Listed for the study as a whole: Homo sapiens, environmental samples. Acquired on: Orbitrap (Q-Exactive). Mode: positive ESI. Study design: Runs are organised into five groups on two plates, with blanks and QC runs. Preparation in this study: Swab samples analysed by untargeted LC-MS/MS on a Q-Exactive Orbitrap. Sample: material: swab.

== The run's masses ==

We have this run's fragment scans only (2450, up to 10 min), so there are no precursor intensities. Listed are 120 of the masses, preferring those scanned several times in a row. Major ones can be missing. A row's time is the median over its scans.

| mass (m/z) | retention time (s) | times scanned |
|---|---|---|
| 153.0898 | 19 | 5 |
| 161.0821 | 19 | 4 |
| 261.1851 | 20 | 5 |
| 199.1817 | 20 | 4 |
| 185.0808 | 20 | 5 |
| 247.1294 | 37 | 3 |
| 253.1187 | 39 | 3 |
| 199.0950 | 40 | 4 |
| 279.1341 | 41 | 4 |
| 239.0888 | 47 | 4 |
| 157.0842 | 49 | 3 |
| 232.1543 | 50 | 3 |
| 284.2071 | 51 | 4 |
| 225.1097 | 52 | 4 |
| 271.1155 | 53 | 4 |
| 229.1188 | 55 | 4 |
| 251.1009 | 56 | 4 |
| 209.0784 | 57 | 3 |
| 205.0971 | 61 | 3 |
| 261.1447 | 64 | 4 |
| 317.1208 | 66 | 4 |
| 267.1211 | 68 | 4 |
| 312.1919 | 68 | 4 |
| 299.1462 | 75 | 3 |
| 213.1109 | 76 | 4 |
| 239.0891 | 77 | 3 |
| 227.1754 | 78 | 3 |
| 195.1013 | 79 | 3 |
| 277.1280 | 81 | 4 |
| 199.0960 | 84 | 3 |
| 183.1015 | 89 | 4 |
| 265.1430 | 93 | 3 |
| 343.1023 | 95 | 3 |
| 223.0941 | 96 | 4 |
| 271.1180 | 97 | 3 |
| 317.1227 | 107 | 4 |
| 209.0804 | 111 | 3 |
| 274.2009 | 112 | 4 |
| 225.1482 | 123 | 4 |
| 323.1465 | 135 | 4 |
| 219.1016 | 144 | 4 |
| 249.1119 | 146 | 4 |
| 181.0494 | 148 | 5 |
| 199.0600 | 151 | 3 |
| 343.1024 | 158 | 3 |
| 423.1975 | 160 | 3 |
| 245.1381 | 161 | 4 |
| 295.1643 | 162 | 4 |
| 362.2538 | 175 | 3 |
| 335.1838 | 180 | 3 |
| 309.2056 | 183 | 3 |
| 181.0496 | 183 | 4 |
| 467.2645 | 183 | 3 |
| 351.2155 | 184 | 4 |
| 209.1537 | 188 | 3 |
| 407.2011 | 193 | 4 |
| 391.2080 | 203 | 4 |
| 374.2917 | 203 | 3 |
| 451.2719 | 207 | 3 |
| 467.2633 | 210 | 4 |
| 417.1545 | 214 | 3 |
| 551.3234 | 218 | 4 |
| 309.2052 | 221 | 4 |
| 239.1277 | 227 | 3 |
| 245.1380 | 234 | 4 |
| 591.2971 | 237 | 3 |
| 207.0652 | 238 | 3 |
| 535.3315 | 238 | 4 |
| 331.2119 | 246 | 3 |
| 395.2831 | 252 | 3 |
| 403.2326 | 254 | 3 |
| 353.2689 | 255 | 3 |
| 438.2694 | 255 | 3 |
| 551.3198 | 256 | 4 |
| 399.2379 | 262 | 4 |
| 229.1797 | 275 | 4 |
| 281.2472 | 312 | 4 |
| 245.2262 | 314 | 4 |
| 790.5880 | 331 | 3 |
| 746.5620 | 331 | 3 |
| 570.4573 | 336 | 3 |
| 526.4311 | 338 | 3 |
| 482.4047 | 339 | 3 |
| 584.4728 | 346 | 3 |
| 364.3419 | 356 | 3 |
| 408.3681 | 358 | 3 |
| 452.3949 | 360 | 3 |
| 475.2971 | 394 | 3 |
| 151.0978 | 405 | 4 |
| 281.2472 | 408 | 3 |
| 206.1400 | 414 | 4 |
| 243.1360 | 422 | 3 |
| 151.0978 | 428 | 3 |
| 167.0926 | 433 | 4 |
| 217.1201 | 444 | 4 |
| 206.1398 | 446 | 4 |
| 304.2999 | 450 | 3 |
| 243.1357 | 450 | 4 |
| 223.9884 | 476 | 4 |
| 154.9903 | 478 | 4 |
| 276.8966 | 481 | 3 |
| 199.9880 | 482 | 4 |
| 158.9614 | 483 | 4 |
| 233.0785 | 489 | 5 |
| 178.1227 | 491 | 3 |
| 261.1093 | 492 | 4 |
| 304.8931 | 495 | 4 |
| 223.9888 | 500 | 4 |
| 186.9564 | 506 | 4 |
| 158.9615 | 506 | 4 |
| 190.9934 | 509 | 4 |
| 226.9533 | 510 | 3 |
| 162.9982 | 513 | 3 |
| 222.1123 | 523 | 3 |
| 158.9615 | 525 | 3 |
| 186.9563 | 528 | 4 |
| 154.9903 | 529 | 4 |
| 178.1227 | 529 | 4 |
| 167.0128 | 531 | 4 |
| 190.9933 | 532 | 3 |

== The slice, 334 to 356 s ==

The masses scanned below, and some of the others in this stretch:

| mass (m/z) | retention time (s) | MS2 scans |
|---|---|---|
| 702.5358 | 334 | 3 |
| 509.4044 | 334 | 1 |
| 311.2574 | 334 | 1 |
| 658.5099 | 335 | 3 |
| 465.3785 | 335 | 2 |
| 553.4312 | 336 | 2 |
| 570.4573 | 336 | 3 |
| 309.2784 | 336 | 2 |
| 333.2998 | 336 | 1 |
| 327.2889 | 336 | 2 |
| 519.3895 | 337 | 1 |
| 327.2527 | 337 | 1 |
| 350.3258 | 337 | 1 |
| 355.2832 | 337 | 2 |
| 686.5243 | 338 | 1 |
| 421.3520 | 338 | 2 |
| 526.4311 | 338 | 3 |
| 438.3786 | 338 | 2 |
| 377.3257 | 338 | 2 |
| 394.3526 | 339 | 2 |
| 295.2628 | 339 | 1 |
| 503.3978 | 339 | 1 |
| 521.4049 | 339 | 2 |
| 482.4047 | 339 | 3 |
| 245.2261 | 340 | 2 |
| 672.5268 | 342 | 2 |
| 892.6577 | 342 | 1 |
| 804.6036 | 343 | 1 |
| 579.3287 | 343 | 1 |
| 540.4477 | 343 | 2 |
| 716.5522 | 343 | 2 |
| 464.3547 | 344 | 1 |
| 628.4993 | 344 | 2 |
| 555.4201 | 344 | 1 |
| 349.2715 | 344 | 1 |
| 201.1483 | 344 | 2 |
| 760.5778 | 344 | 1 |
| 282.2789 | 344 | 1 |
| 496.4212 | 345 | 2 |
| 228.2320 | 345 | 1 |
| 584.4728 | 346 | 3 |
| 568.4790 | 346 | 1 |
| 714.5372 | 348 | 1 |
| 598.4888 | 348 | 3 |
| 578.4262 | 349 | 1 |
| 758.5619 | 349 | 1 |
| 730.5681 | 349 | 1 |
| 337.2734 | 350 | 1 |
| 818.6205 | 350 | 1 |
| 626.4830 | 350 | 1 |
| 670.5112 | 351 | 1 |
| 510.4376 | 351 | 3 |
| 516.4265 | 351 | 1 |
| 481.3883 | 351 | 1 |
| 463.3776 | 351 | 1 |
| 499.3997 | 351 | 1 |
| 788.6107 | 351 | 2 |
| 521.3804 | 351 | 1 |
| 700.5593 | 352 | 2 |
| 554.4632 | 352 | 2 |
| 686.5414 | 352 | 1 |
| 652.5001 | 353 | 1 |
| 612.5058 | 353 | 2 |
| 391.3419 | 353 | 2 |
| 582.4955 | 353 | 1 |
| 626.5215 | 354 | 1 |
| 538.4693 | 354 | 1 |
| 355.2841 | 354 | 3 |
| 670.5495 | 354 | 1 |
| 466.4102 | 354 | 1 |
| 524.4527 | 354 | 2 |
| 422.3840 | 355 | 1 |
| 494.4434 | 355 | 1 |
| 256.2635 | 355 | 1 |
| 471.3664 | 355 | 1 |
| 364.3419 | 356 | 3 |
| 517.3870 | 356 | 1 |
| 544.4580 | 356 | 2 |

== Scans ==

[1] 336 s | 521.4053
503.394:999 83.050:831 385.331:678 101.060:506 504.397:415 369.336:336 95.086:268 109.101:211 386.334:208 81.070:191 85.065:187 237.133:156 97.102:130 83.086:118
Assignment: Tentative formulas, best first: C28H57O8+, score 0.88. The first would be C28H56O8 as [M+H]+. If C28H57O8+: fragments: 503.394 C28H55O7+, 385.331 C23H45O4+, 369.336 C23H45O3+, 237.133 C10H21O6+, 109.101 C8H13+, 101.060 C5H9O2+, 97.102 C7H13+, 95.086 C7H11+, 85.065 C5H9O+, 83.086 C6H11+, 83.050 C5H7O+, 81.070 C6H9+. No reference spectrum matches.

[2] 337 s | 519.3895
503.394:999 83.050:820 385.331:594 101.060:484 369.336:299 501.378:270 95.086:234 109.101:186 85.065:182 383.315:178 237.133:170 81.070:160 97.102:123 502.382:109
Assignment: Tentative composition C28H55O8+. (p = 0.80).
Chance of each structure for C28H54O8 [M+H]+: CCCCCCCCC=CCCCCCCCC(=O)OCC(CO)(CO)COCC(CO)(CO)CO 0.15 | 13-(beta-glucosyloxy)docosanoic acid, CCCCCCCCCC(CCCCCCCCCCCC(=O)O)OC1OC(CO)C(O)C(O)C1O 0.06 | other 0.79
Annotated peaks: 501.378 = C28H53O7+ loss of H2O | 385.331 = C23H45O4+ | 383.315 = C23H43O4+ | 369.336 = C23H45O3+ | 237.133 = C10H21O6+ | 109.101 = C8H13+ | 101.060 = C5H9O2+ | 97.102 = C7H13+ | 95.086 = C7H11+ | 85.065 = C5H9O+ | 83.050 = C5H7O+ | 81.070 = C6H9+

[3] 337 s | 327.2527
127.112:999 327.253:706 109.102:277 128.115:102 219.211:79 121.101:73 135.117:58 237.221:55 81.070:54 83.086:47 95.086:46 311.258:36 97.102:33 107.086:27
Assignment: Ion formula C19H35O4+; adduct and structure open. (p = 1.00).
Annotated peaks: 327.253 = precursor | 237.221 = C16H29O+ loss of C3H6O3 | 219.211 = C16H27+ | 135.117 = C10H15+ | 127.112 = C8H15O+ | 121.101 = C9H13+ | 109.102 = C8H13+ | 95.086 = C7H11+ | 83.086 = C6H11+ | 81.070 = C6H9+

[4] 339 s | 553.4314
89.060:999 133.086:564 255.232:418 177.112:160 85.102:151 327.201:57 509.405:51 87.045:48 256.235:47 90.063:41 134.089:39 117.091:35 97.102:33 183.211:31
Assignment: C29H61O9+; most likely C29H60O9 as [M+H]+. No structure assigned. (p = 0.88).
Chance of each structure for C29H60O9 [M+H]+: CCCCCCCCCCCCCOCCOCCOCCOCCOCCOCCOCCOCCO 0.28 | other 0.72
Annotated peaks: 509.405 = C27H57O8+ loss of C2H4O | 327.201 = C14H31O8+ | 255.232 = C16H31O2+ | 177.112 = C8H17O4+ | 133.086 = C6H13O3+ | 89.060 = C4H9O2+ | 87.045 = C4H7O2+ | 85.102 = C6H13+

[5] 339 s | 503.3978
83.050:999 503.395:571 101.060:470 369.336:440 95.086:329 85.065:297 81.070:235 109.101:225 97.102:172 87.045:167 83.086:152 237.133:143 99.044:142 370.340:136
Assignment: Low-mass fragments fit 109.101 C8H13+, 101.060 C5H9O2+, 99.044 C5H7O2+, 97.102 C7H13+, 95.086 C7H11+, 87.045 C4H7O2+, 85.065 C5H9O+, 83.086 C6H11+, 83.050 C5H7O+, 81.070 C6H9+. No formula scored well. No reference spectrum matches.

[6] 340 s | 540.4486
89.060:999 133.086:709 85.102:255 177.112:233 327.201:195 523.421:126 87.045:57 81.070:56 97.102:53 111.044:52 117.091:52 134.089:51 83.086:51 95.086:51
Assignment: [M+NH4]+ of C28H58O8; a weak lead is CCCCCCCCCCCCCCOCCOCCOCCOCCOCCOCCOCCO or something close to it. (p = 0.52).
Annotated peaks: 523.421 = C28H59O8+ loss of NH3 | 327.201 = C14H31O8+ | 117.091 = C6H13O2+ | 111.044 = C6H7O2+ | 97.102 = C7H13+ | 95.086 = C7H11+ | 87.045 = C4H7O2+ | 85.102 = C6H13+ | 83.086 = C6H11+ | 81.070 = C6H9+

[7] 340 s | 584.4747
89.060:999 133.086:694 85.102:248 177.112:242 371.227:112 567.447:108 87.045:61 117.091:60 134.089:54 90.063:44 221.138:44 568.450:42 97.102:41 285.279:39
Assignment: [M+NH4]+ of C30H62O9; a weak lead is CCCCCCCCCCCCCCOCCOCCOCCOCCOCCOCCOCCOCCO or something close to it. (p = 0.64).
Annotated peaks: 567.447 = C30H63O9+ loss of NH3 | 371.227 = C16H35O9+ | 221.138 = C10H21O5+ | 177.112 = C8H17O4+ | 133.086 = C6H13O3+ | 117.091 = C6H13O2+ | 97.102 = C7H13+ | 89.060 = C4H9O2+ | 87.045 = C4H7O2+ | 85.102 = C6H13+

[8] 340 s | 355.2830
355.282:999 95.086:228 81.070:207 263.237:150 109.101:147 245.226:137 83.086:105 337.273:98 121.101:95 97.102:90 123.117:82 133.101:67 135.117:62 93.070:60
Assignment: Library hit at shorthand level: MG 18:2 | C21H38O4 | [M+H]+.
Annotated peaks: 355.282 = precursor | 337.273 = C21H37O3+ loss of H2O | 263.237 = C18H31O+ loss of C3H8O3 | 245.226 = C18H29+ | 135.117 = C10H15+ | 133.101 = C10H13+ | 123.117 = C9H15+ | 121.101 = C9H13+ | 109.101 = C8H13+ | 97.102 = C7H13+ | 95.086 = C7H11+ | 93.070 = C7H9+ | 83.086 = C6H11+ | 81.070 = C6H9+

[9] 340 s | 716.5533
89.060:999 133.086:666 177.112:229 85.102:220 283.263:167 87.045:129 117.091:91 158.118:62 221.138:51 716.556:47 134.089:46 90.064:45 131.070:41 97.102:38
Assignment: [M+NH4]+ of C36H74O12; a weak lead is CCCCCCCCCCCCCCOCCOCCOCCOCCOCCOCCOCCOCCOCCOCCOCCO or something close to it. (p = 0.68). Likely class: Organooxygen compounds.
Annotated peaks: 716.556 = precursor | 283.263 = C18H35O2+ | 221.138 = C10H21O5+ | 177.112 = C8H17O4+ | 158.118 = C8H16NO2+ | 133.086 = C6H13O3+ | 131.070 = C6H11O3+ | 117.091 = C6H13O2+ | 89.060 = C4H9O2+ | 87.045 = C4H7O2+ | 85.102 = C6H13+

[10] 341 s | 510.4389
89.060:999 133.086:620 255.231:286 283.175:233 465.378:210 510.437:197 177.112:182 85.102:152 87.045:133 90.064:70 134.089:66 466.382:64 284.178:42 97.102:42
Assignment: C27H60NO7+; most likely C27H56O7 as [M+NH4]+. No structure assigned. This scan alone may not settle the call. (p = 0.77).
Chance of each structure for C27H56O7 [M+NH4]+: CCCCCCCCCCCCCCCOCCOCCOCCOCCOCCOCCO 0.36 | other 0.64
Annotated peaks: 510.437 = precursor | 465.378 = C25H53O7+ loss of C2H7N | 283.175 = C12H27O7+ | 255.231 = C16H31O2+ | 97.102 = C7H13+ | 87.045 = C4H7O2+ | 85.102 = C6H13+

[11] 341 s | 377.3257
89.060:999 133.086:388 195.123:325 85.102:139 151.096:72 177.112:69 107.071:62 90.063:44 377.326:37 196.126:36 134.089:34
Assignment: Ion formula C21H45O5+; adduct and structure open. (p = 1.00). Likely class: Organooxygen compounds.
Annotated peaks: 377.326 = precursor | 195.123 = C8H19O5+ | 151.096 = C6H15O4+ | 107.071 = C4H11O3+ | 85.102 = C6H13+

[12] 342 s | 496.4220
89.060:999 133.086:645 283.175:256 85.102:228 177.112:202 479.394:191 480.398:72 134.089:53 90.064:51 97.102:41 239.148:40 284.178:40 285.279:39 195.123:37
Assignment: C26H58NO7+; most likely C26H54O7 as [M+NH4]+. No structure assigned. This scan alone may not settle the call. (p = 0.81).
Chance of each structure for C26H54O7 [M+NH4]+: 3,6,9,12,15,18-Hexaoxadotriacontan-1-ol, CCCCCCCCCCCCCCOCCOCCOCCOCCOCCOCCO 0.28 | CCCCCCCCCCCCC(C)OCCOCCOCCOCCOCCOCCO (in silico) 0.05 | other 0.67
Annotated peaks: 479.394 = C26H55O7+ loss of NH3 | 283.175 = C12H27O7+ | 239.148 = C10H23O6+ | 97.102 = C7H13+ | 85.102 = C6H13+

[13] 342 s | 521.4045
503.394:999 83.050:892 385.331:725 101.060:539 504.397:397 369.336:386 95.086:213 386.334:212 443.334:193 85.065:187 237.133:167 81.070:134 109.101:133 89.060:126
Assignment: Formula only (level 4): C28H56O8, [M+H]+.
Annotated peaks: 503.394 = C28H55O7+ loss of H2O | 385.331 = C23H45O4+ | 369.336 = C23H45O3+ | 237.133 = C10H21O6+ | 109.101 = C8H13+ | 101.060 = C5H9O2+ | 95.086 = C7H11+ | 85.065 = C5H9O+ | 83.050 = C5H7O+ | 81.070 = C6H9+

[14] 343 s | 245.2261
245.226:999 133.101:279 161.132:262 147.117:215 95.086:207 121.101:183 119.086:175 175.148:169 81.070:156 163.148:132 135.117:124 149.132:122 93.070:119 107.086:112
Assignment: Ion formula C18H29+; adduct and structure open. (p = 1.00).
Annotated peaks: 245.226 = precursor | 175.148 = C13H19+ loss of C5H10 | 163.148 = C12H19+ loss of C6H10 | 161.132 = C12H17+ loss of C6H12 | 149.132 = C11H17+ loss of C7H12 | 147.117 = C11H15+ loss of C7H14 | 135.117 = C10H15+ | 133.101 = C10H13+ | 121.101 = C9H13+ | 119.086 = C9H11+ | 107.086 = C8H11+ | 95.086 = C7H11+ | 93.070 = C7H9+ | 81.070 = C6H9+

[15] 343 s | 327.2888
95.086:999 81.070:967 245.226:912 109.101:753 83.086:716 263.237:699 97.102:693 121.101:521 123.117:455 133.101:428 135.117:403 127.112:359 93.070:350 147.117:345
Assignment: Ion formula C20H39O3+; adduct and structure open. (p = 1.00). Likely class: Fatty Acyls.
Annotated peaks: 263.237 = C18H31O+ | 245.226 = C18H29+ | 147.117 = C11H15+ | 135.117 = C10H15+ | 133.101 = C10H13+ | 127.112 = C8H15O+ | 123.117 = C9H15+ | 121.101 = C9H13+ | 109.101 = C8H13+ | 97.102 = C7H13+ | 95.086 = C7H11+ | 93.070 = C7H9+ | 83.086 = C6H11+ | 81.070 = C6H9+

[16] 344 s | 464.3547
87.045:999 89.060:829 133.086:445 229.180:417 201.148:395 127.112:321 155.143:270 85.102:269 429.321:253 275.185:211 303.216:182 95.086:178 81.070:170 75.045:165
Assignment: Low-mass fragments fit 127.112 C8H15O+, 95.086 C7H11+, 89.060 C4H9O2+, 87.045 C4H7O2+, 85.102 C6H13+, 81.070 C6H9+, 75.045 C3H7O2+. Possible markers: 89.060 (polyethylene glycol unit). No formula scored well. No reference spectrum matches.

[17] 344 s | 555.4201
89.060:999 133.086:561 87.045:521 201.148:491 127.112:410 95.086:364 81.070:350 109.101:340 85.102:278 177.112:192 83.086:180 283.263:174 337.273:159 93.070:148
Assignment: Low-mass fragments fit 109.101 C8H13+, 95.086 C7H11+, 93.070 C7H9+, 89.060 C4H9O2+, 87.045 C4H7O2+, 85.102 C6H13+, 83.086 C6H11+, 81.070 C6H9+. Possible markers: 89.060 (polyethylene glycol unit). No formula scored well. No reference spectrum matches.

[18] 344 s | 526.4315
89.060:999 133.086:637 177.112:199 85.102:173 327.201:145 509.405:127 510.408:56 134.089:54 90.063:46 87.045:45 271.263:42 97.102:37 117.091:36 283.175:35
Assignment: C27H60NO8+; most likely C27H56O8 as [M+NH4]+. No structure assigned. (p = 0.95). Likely class: Organooxygen compounds.
Chance of each structure for C27H56O8 [M+NH4]+: CCCCCCCCCCCCCOCCOCCOCCOCCOCCOCCOCCO 0.19 | CCCCCCCCCCCC(C)OCCOCCOCCOCCOCCOCCOCCO (in silico) 0.10 | other 0.71
Annotated peaks: 509.405 = C27H57O8+ loss of NH3 | 327.201 = C14H31O8+ | 271.263 = C17H35O2+ | 87.045 = C4H7O2+ | 85.102 = C6H13+

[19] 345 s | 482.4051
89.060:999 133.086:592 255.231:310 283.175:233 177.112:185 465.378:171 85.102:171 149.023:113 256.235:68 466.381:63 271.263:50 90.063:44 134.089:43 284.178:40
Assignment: C25H56NO7+; most likely C25H52O7 as [M+NH4]+. No structure assigned. (p = 0.98). Likely class: Organooxygen compounds.
Annotated peaks: 465.378 = C25H53O7+ loss of NH3 | 283.175 = C12H27O7+ | 255.231 = C16H31O2+ | 85.102 = C6H13+

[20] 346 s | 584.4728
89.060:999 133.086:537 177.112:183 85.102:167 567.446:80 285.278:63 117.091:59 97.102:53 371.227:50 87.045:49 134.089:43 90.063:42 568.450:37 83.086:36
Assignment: [M+NH4]+ of C30H62O9; a weak lead is CCCCCCCCCCCCCCOCCOCCOCCOCCOCCOCCOCCOCCO or something close to it. (p = 0.65). Likely class: Organooxygen compounds.
Annotated peaks: 567.446 = C30H63O9+ loss of NH3 | 371.227 = C16H35O9+ | 285.278 = C18H37O2+ | 177.112 = C8H17O4+ | 133.086 = C6H13O3+ | 117.091 = C6H13O2+ | 97.102 = C7H13+ | 89.060 = C4H9O2+ | 87.045 = C4H7O2+ | 85.102 = C6H13+

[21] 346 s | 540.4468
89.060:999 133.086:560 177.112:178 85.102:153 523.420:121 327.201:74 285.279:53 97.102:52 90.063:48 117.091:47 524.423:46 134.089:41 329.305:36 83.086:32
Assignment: [M+NH4]+ of C28H58O8; a weak lead is CCCCCCCCCCCCCCOCCOCCOCCOCCOCCOCCOCCO or something close to it. (p = 0.53). Likely class: Organooxygen compounds.
Annotated peaks: 523.420 = C28H59O8+ loss of NH3 | 327.201 = C14H31O8+ | 285.279 = C18H37O2+ | 117.091 = C6H13O2+ | 97.102 = C7H13+ | 85.102 = C6H13+

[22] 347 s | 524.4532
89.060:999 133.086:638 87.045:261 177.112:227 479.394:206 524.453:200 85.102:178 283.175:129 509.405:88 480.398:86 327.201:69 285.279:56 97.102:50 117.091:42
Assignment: [M+NH4]+ of C28H58O7; a weak lead is CCCCCCCCCCCCCCCCOCCOCCOCCOCCOCCOCCO or something close to it. (p = 0.50).
Annotated peaks: 524.453 = precursor | 479.394 = C26H55O7+ loss of C2H7N | 285.279 = C18H37O2+ | 283.175 = C12H27O7+ | 117.091 = C6H13O2+ | 97.102 = C7H13+ | 87.045 = C4H7O2+ | 85.102 = C6H13+

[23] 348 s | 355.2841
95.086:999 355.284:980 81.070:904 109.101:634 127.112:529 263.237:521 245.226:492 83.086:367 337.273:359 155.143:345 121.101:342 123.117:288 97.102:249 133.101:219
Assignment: C21H38O4, seen as [M+H]+: MG 18:2.
Annotated peaks: 355.284 = precursor | 337.273 = C21H37O3+ loss of H2O | 263.237 = C18H31O+ loss of C3H8O3 | 245.226 = C18H29+ | 133.101 = C10H13+ | 123.117 = C9H15+ | 121.101 = C9H13+ | 109.101 = C8H13+ | 97.102 = C7H13+ | 95.086 = C7H11+ | 83.086 = C6H11+ | 81.070 = C6H9+

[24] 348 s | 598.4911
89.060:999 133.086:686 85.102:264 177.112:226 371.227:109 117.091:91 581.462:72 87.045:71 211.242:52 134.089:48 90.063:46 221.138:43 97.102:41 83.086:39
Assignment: [M+NH4]+ of C31H64O9; a weak lead is CCCCCCCCCCCCCCCOCCOCCOCCOCCOCCOCCOCCOCCO or something close to it. (p = 0.67). Likely class: Organooxygen compounds.
Annotated peaks: 581.462 = C31H65O9+ loss of NH3 | 371.227 = C16H35O9+ | 211.242 = C15H31+ | 117.091 = C6H13O2+ | 97.102 = C7H13+ | 87.045 = C4H7O2+ | 85.102 = C6H13+

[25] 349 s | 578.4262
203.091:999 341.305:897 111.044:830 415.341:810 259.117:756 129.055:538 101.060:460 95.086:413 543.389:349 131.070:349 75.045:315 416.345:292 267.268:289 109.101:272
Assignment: Neutral losses: H2O + NH3 to 543.389. Tentative formulas, best first: C30H60NO9+, score 0.79. If C30H60NO9+: fragment formulas: 543.389 C30H55O8+, 415.341 C24H47O5+, 341.305 C21H41O3+, 267.268 C18H35O+, 259.117 C12H19O6+, 203.091 C9H15O5+, 131.070 C6H11O3+, 129.055 C6H9O3+, 111.044 C6H7O2+, 109.101 C8H13+, 101.060 C5H9O2+, 95.086 C7H11+, 75.045 C3H7O2+. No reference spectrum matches.

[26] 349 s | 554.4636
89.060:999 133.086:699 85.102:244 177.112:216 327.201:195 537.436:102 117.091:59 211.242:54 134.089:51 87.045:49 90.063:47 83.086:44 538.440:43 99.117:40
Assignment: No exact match. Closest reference: Polidocanol, CCCCCCCCCCCCOCCOCCOCCOCCOCCOCCOCCOCCOCCO ([M+NH4]+ 600.4681), shifted by -46.0055 (-CH2O2). Formula C29H60O8, [M+NH4]+. The scaffold is a hypothesis.
Annotated peaks: 537.436 = C29H61O8+ loss of NH3 | 327.201 = C14H31O8+ | 211.242 = C15H31+ | 117.091 = C6H13O2+ | 99.117 = C7H15+ | 87.045 = C4H7O2+ | 85.102 = C6H13+ | 83.086 = C6H11+

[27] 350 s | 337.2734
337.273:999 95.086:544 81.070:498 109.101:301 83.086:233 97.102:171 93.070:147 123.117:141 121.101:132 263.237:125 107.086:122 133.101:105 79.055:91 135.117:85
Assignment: Ion formula C21H37O3+; adduct and structure open. (p = 1.00).
Annotated peaks: 337.273 = precursor | 263.237 = C18H31O+ loss of C3H6O2 | 135.117 = C10H15+ | 133.101 = C10H13+ | 123.117 = C9H15+ | 121.101 = C9H13+ | 109.101 = C8H13+ | 107.086 = C8H11+ | 97.102 = C7H13+ | 95.086 = C7H11+ | 93.070 = C7H9+ | 83.086 = C6H11+ | 81.070 = C6H9+ | 79.055 = C6H7+

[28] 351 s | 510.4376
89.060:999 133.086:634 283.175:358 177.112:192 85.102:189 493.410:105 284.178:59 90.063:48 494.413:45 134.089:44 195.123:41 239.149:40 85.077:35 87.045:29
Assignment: [M+NH4]+ of C27H56O7; a weak lead is CCCCCCCCCCCCCCCOCCOCCOCCOCCOCCOCCO or something close to it. (p = 0.51). Likely class: Organooxygen compounds.
Annotated peaks: 493.410 = C27H57O7+ loss of NH3 | 283.175 = C12H27O7+ | 239.149 = C10H23O6+ | 195.123 = C8H19O5+ | 85.102 = C6H13+

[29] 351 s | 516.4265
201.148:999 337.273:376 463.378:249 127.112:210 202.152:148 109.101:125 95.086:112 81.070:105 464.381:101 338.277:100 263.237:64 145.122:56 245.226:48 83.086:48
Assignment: Tentative composition C29H58NO6+.
Annotated peaks: 463.378 = C29H51O4+ loss of 2 H2O + NH3 | 263.237 = C18H31O+ | 245.226 = C18H29+ | 201.148 = C11H21O3+ | 145.122 = C8H17O2+ | 127.112 = C8H15O+ | 109.101 = C8H13+ | 95.086 = C7H11+ | 83.086 = C6H11+ | 81.070 = C6H9+

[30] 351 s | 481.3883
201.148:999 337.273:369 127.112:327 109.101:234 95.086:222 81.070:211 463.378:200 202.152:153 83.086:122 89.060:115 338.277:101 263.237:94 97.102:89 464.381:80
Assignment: Ion formula C29H53O5+; adduct and structure open. Another ion of the same compound would help confirm this. (p = 0.91).
Annotated peaks: 463.378 = C29H51O4+ loss of H2O | 337.273 = C21H37O3+ | 263.237 = C18H31O+ | 201.148 = C11H21O3+ | 127.112 = C8H15O+ | 109.101 = C8H13+ | 97.102 = C7H13+ | 95.086 = C7H11+ | 83.086 = C6H11+ | 81.070 = C6H9+

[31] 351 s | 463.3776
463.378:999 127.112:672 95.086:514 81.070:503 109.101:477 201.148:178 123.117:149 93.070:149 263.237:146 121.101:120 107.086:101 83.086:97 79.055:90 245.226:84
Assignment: Tentative composition C29H51O4+.
Annotated peaks: 463.378 = precursor | 263.237 = C18H31O+ | 245.226 = C18H29+ | 201.148 = C11H21O3+ | 127.112 = C8H15O+ | 123.117 = C9H15+ | 121.101 = C9H13+ | 109.101 = C8H13+ | 107.086 = C8H11+ | 95.086 = C7H11+ | 93.070 = C7H9+ | 83.086 = C6H11+ | 81.070 = C6H9+ | 79.055 = C6H7+

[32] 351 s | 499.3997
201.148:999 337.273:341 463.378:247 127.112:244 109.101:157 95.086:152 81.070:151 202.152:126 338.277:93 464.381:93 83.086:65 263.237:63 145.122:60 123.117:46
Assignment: Tentative composition C29H55O6+. (p = 0.59).
Annotated peaks: 463.378 = C29H51O4+ loss of 2 H2O | 337.273 = C21H37O3+ | 263.237 = C18H31O+ | 201.148 = C11H21O3+ | 145.122 = C8H17O2+ | 127.112 = C8H15O+ | 123.117 = C9H15+ | 109.101 = C8H13+ | 95.086 = C7H11+ | 83.086 = C6H11+ | 81.070 = C6H9+

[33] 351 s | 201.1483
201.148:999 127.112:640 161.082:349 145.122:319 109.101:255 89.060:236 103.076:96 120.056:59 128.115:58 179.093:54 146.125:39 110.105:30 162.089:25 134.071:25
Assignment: Ion formula C11H21O3+; adduct and structure open. (p = 1.00).
Chance of each structure for C11H20O3 [M+H]+: oxiran-2-ylmethyl octanoate, CCCCCCCC(=O)OCC1CO1 0.13 | other 0.87
Annotated peaks: 201.148 = precursor | 145.122 = C8H17O2+ loss of C3H4O | 127.112 = C8H15O+ loss of C3H6O2 | 109.101 = C8H13+ loss of C3H8O3 | 103.076 = C5H11O2+ loss of C6H10O

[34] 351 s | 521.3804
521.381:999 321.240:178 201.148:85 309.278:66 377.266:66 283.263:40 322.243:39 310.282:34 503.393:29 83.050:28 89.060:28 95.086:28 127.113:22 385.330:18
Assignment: Tentative composition C29H54NaO6+.
Annotated peaks: 521.381 = precursor | 385.330 = C23H45O4+ | 377.266 = C21H38NaO4+ | 321.240 = C18H34NaO3+ | 283.263 = C18H35O2+ | 201.148 = C11H21O3+ | 95.086 = C7H11+ | 83.050 = C5H7O+

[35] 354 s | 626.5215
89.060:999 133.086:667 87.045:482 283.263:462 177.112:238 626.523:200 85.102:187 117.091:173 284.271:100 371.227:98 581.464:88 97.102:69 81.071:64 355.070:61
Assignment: C33H72NO9+; most likely C33H68O9 as [M+NH4]+. No structure assigned. (p = 0.97). Likely class: Organooxygen compounds.
Chance of each structure for C33H68O9 [M+NH4]+: CCCCCCCCCCCCCCCCCOCCOCCOCCOCCOCCOCCOCCOCCO 0.44 | CCCCCCCCCCCCCCCOCCOCCOCCOCCOCCOCCOCCOCCOCC 0.03 | other 0.53
Annotated peaks: 626.523 = precursor | 581.464 = C31H65O9+ loss of C2H7N | 371.227 = C16H35O9+ | 283.263 = C18H35O2+ | 117.091 = C6H13O2+ | 97.102 = C7H13+ | 87.045 = C4H7O2+ | 85.102 = C6H13+ | 81.071 = C6H9+

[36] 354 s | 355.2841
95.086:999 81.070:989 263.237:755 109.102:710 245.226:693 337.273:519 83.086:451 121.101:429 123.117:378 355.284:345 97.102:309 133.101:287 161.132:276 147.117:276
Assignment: C21H39O4+; most likely C21H38O4 as [M+H]+. No structure assigned. (p = 0.96).
Annotated peaks: 355.284 = precursor | 337.273 = C21H37O3+ loss of H2O | 263.237 = C18H31O+ loss of C3H8O3 | 245.226 = C18H29+ | 161.132 = C12H17+ | 147.117 = C11H15+ | 133.101 = C10H13+ | 123.117 = C9H15+ | 121.101 = C9H13+ | 109.102 = C8H13+ | 97.102 = C7H13+ | 95.086 = C7H11+ | 83.086 = C6H11+ | 81.070 = C6H9+

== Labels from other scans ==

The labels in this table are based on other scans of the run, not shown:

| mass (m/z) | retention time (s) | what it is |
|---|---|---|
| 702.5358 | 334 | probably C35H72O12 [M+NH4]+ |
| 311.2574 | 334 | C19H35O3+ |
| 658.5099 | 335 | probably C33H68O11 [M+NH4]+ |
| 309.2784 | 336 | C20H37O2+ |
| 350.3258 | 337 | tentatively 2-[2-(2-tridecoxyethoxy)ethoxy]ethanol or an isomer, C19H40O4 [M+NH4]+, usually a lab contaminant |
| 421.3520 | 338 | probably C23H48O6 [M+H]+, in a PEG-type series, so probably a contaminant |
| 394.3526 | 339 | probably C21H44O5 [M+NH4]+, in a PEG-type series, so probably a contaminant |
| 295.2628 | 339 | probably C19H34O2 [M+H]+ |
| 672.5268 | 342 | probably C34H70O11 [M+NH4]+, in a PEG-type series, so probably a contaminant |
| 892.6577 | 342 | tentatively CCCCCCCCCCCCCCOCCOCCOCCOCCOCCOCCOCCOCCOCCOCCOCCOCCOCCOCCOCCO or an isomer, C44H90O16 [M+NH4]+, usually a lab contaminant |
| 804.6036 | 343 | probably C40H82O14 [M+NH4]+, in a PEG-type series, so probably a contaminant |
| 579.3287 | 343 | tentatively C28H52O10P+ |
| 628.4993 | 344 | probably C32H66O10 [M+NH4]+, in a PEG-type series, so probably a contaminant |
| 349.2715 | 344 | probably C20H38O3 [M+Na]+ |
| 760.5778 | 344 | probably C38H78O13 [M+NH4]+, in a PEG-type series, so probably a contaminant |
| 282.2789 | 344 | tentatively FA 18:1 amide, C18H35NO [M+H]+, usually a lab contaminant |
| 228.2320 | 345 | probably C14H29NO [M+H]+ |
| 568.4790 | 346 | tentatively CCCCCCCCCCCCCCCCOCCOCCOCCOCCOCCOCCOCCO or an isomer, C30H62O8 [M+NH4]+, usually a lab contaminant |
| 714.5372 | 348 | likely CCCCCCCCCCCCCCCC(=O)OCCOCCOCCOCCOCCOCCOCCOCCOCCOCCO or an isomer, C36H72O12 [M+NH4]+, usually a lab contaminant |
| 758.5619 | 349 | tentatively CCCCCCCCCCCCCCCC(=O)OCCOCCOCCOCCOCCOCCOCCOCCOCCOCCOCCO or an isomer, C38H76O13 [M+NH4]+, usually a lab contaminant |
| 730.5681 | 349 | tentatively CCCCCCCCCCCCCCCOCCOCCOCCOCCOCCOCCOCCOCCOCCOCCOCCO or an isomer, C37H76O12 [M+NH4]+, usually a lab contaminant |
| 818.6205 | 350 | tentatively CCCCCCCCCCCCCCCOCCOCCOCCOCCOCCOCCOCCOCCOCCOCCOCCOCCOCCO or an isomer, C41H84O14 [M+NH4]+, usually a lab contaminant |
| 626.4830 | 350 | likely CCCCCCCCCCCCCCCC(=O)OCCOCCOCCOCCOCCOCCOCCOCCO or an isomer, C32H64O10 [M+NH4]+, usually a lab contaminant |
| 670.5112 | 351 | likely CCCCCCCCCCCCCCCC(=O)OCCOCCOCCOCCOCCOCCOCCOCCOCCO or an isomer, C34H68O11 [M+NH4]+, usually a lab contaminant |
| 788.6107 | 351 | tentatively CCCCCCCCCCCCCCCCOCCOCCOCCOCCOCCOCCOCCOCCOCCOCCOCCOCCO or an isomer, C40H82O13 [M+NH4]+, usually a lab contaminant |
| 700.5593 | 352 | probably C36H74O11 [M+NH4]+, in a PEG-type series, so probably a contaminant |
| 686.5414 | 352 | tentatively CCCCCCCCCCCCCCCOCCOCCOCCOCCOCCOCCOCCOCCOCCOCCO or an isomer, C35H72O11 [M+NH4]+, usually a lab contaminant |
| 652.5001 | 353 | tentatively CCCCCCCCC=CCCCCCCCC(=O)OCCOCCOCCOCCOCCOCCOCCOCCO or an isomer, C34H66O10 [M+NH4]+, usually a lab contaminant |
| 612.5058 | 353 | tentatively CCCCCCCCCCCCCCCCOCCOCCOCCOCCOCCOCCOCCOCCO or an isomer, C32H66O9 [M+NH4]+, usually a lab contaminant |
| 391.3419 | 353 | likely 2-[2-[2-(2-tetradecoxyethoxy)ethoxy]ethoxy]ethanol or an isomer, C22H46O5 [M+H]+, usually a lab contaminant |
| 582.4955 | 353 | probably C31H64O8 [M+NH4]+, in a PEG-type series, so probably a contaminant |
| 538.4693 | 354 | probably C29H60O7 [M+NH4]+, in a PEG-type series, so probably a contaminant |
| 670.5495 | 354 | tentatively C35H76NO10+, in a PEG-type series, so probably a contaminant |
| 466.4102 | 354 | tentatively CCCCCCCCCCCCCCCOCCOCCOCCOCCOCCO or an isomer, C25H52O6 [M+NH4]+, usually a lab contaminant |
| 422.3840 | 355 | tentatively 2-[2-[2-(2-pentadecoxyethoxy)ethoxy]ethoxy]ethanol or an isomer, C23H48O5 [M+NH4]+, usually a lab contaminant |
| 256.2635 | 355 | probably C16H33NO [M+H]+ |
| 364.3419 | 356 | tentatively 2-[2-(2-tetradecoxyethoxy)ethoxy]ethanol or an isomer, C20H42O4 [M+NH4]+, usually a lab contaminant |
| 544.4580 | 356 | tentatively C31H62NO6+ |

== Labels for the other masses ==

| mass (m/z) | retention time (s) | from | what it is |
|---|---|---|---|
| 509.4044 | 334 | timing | probably [M+H]+ of the molecule that gives 526.4311 (C27H56O8), in a PEG-type series, so probably a contaminant |
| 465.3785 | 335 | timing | probably [M+H]+ of the molecule that gives 482.4047 (C25H52O7), in a PEG-type series, so probably a contaminant |
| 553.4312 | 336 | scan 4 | probably C29H60O9 [M+H]+, in a PEG-type series, so probably a contaminant |
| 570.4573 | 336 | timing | probably [M+NH4]+ of the molecule that gives 553.4312 (C29H60O9), in a PEG-type series, so probably a contaminant |
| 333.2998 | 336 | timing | probably [M+H]+ of the molecule that gives 350.3258 (tentatively 2-[2-(2-tridecoxyethoxy)ethoxy]ethanol or an isomer), usually a lab contaminant |
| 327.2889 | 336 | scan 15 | C20H39O3+ |
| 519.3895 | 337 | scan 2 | tentatively C28H55O8+ |
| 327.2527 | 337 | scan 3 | C19H35O4+ |
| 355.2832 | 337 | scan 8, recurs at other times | putatively MG 18:2, C21H38O4 [M+H]+ (perhaps background, or a peak's tail) |
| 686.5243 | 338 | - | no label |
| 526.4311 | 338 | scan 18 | probably C27H56O8 [M+NH4]+, in a PEG-type series, so probably a contaminant |
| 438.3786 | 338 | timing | probably [M+NH4]+ of the molecule that gives 421.3520 (C23H48O6), in a PEG-type series, so probably a contaminant |
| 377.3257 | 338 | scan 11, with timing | probably [M+H]+ of the molecule that gives 394.3526 (C21H44O5), in a PEG-type series, so probably a contaminant |
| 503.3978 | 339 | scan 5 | no label |
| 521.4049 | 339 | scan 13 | probably C28H56O8 [M+H]+ |
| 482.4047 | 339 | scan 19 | probably C25H52O7 [M+NH4]+, in a PEG-type series, so probably a contaminant |
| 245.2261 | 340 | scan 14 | C18H29+ |
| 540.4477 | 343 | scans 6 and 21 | tentatively CCCCCCCCCCCCCCOCCOCCOCCOCCOCCOCCOCCO or an isomer, C28H58O8 [M+NH4]+, usually a lab contaminant |
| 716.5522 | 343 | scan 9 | tentatively CCCCCCCCCCCCCCOCCOCCOCCOCCOCCOCCOCCOCCOCCOCCOCCO or an isomer, C36H74O12 [M+NH4]+, usually a lab contaminant |
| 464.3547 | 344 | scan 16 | no label |
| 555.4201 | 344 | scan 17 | no label |
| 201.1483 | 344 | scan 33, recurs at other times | C11H21O3+ (perhaps background, or a peak's tail) |
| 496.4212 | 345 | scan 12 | probably C26H54O7 [M+NH4]+, in a PEG-type series, so probably a contaminant |
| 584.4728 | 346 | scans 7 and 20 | tentatively CCCCCCCCCCCCCCOCCOCCOCCOCCOCCOCCOCCOCCO or an isomer, C30H62O9 [M+NH4]+, usually a lab contaminant |
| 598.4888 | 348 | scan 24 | tentatively CCCCCCCCCCCCCCCOCCOCCOCCOCCOCCOCCOCCOCCO or an isomer, C31H64O9 [M+NH4]+, usually a lab contaminant |
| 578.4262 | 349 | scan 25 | no label |
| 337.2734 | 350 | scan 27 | C21H37O3+ |
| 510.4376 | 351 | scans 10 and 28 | tentatively CCCCCCCCCCCCCCCOCCOCCOCCOCCOCCOCCO or an isomer, C27H56O7 [M+NH4]+, usually a lab contaminant |
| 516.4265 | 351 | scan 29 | tentatively C29H58NO6+ |
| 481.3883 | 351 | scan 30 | probably C29H53O5+ |
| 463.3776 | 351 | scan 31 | tentatively C29H51O4+ |
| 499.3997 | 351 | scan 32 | tentatively C29H55O6+ |
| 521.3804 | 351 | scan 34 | tentatively C29H54NaO6+ |
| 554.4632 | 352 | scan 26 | probably C29H60O8 [M+NH4]+, in a PEG-type series, so probably a contaminant |
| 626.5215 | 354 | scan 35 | probably C33H68O9 [M+NH4]+, in a PEG-type series, so probably a contaminant |
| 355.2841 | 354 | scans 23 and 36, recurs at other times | putatively MG 18:2, C21H38O4 [M+H]+ (perhaps background, or a peak's tail) |
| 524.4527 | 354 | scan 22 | tentatively CCCCCCCCCCCCCCCCOCCOCCOCCOCCOCCOCCO or an isomer, C28H58O7 [M+NH4]+, usually a lab contaminant |
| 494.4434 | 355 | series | probably an ethoxylated polymer, in a series 44.026 Da apart in neutral mass |
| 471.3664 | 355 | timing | probably [M+Na]+ of the molecule that gives 466.4102 (tentatively CCCCCCCCCCCCCCCOCCOCCOCCOCCOCCO or an isomer), usually a lab contaminant |
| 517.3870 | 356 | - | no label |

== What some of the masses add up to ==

- At 336 s, 2 masses probably come from one molecule, C29H60O9, in a PEG-type series, so probably a contaminant: 553.4312 [M+H]+ and 570.4573 [M+NH4]+.
- At 337 s, 2 masses probably come from one molecule, tentatively 2-[2-(2-tridecoxyethoxy)ethoxy]ethanol or an isomer (C19H40O4), usually a lab contaminant: 350.3258 [M+NH4]+ and 333.2998 [M+H]+.
- At 338 s, 2 masses probably come from one molecule, C23H48O6, in a PEG-type series, so probably a contaminant: 421.3520 [M+H]+ and 438.3786 [M+NH4]+.
- At 338 s, 2 masses probably come from one molecule, C27H56O8, in a PEG-type series, so probably a contaminant: 526.4311 [M+NH4]+ and 509.4044 [M+H]+.
- At 339 s, 2 masses probably come from one molecule, C21H44O5, in a PEG-type series, so probably a contaminant: 394.3526 [M+NH4]+ and 377.3257 [M+H]+.
- At 339 s, 2 masses probably come from one molecule, C25H52O7, in a PEG-type series, so probably a contaminant: 482.4047 [M+NH4]+ and 465.3785 [M+H]+.
- At 354 s, 2 masses probably come from one molecule, tentatively CCCCCCCCCCCCCCCOCCOCCOCCOCCOCCO or an isomer (C25H52O6), usually a lab contaminant: 466.4102 [M+NH4]+ and 471.3664 [M+Na]+.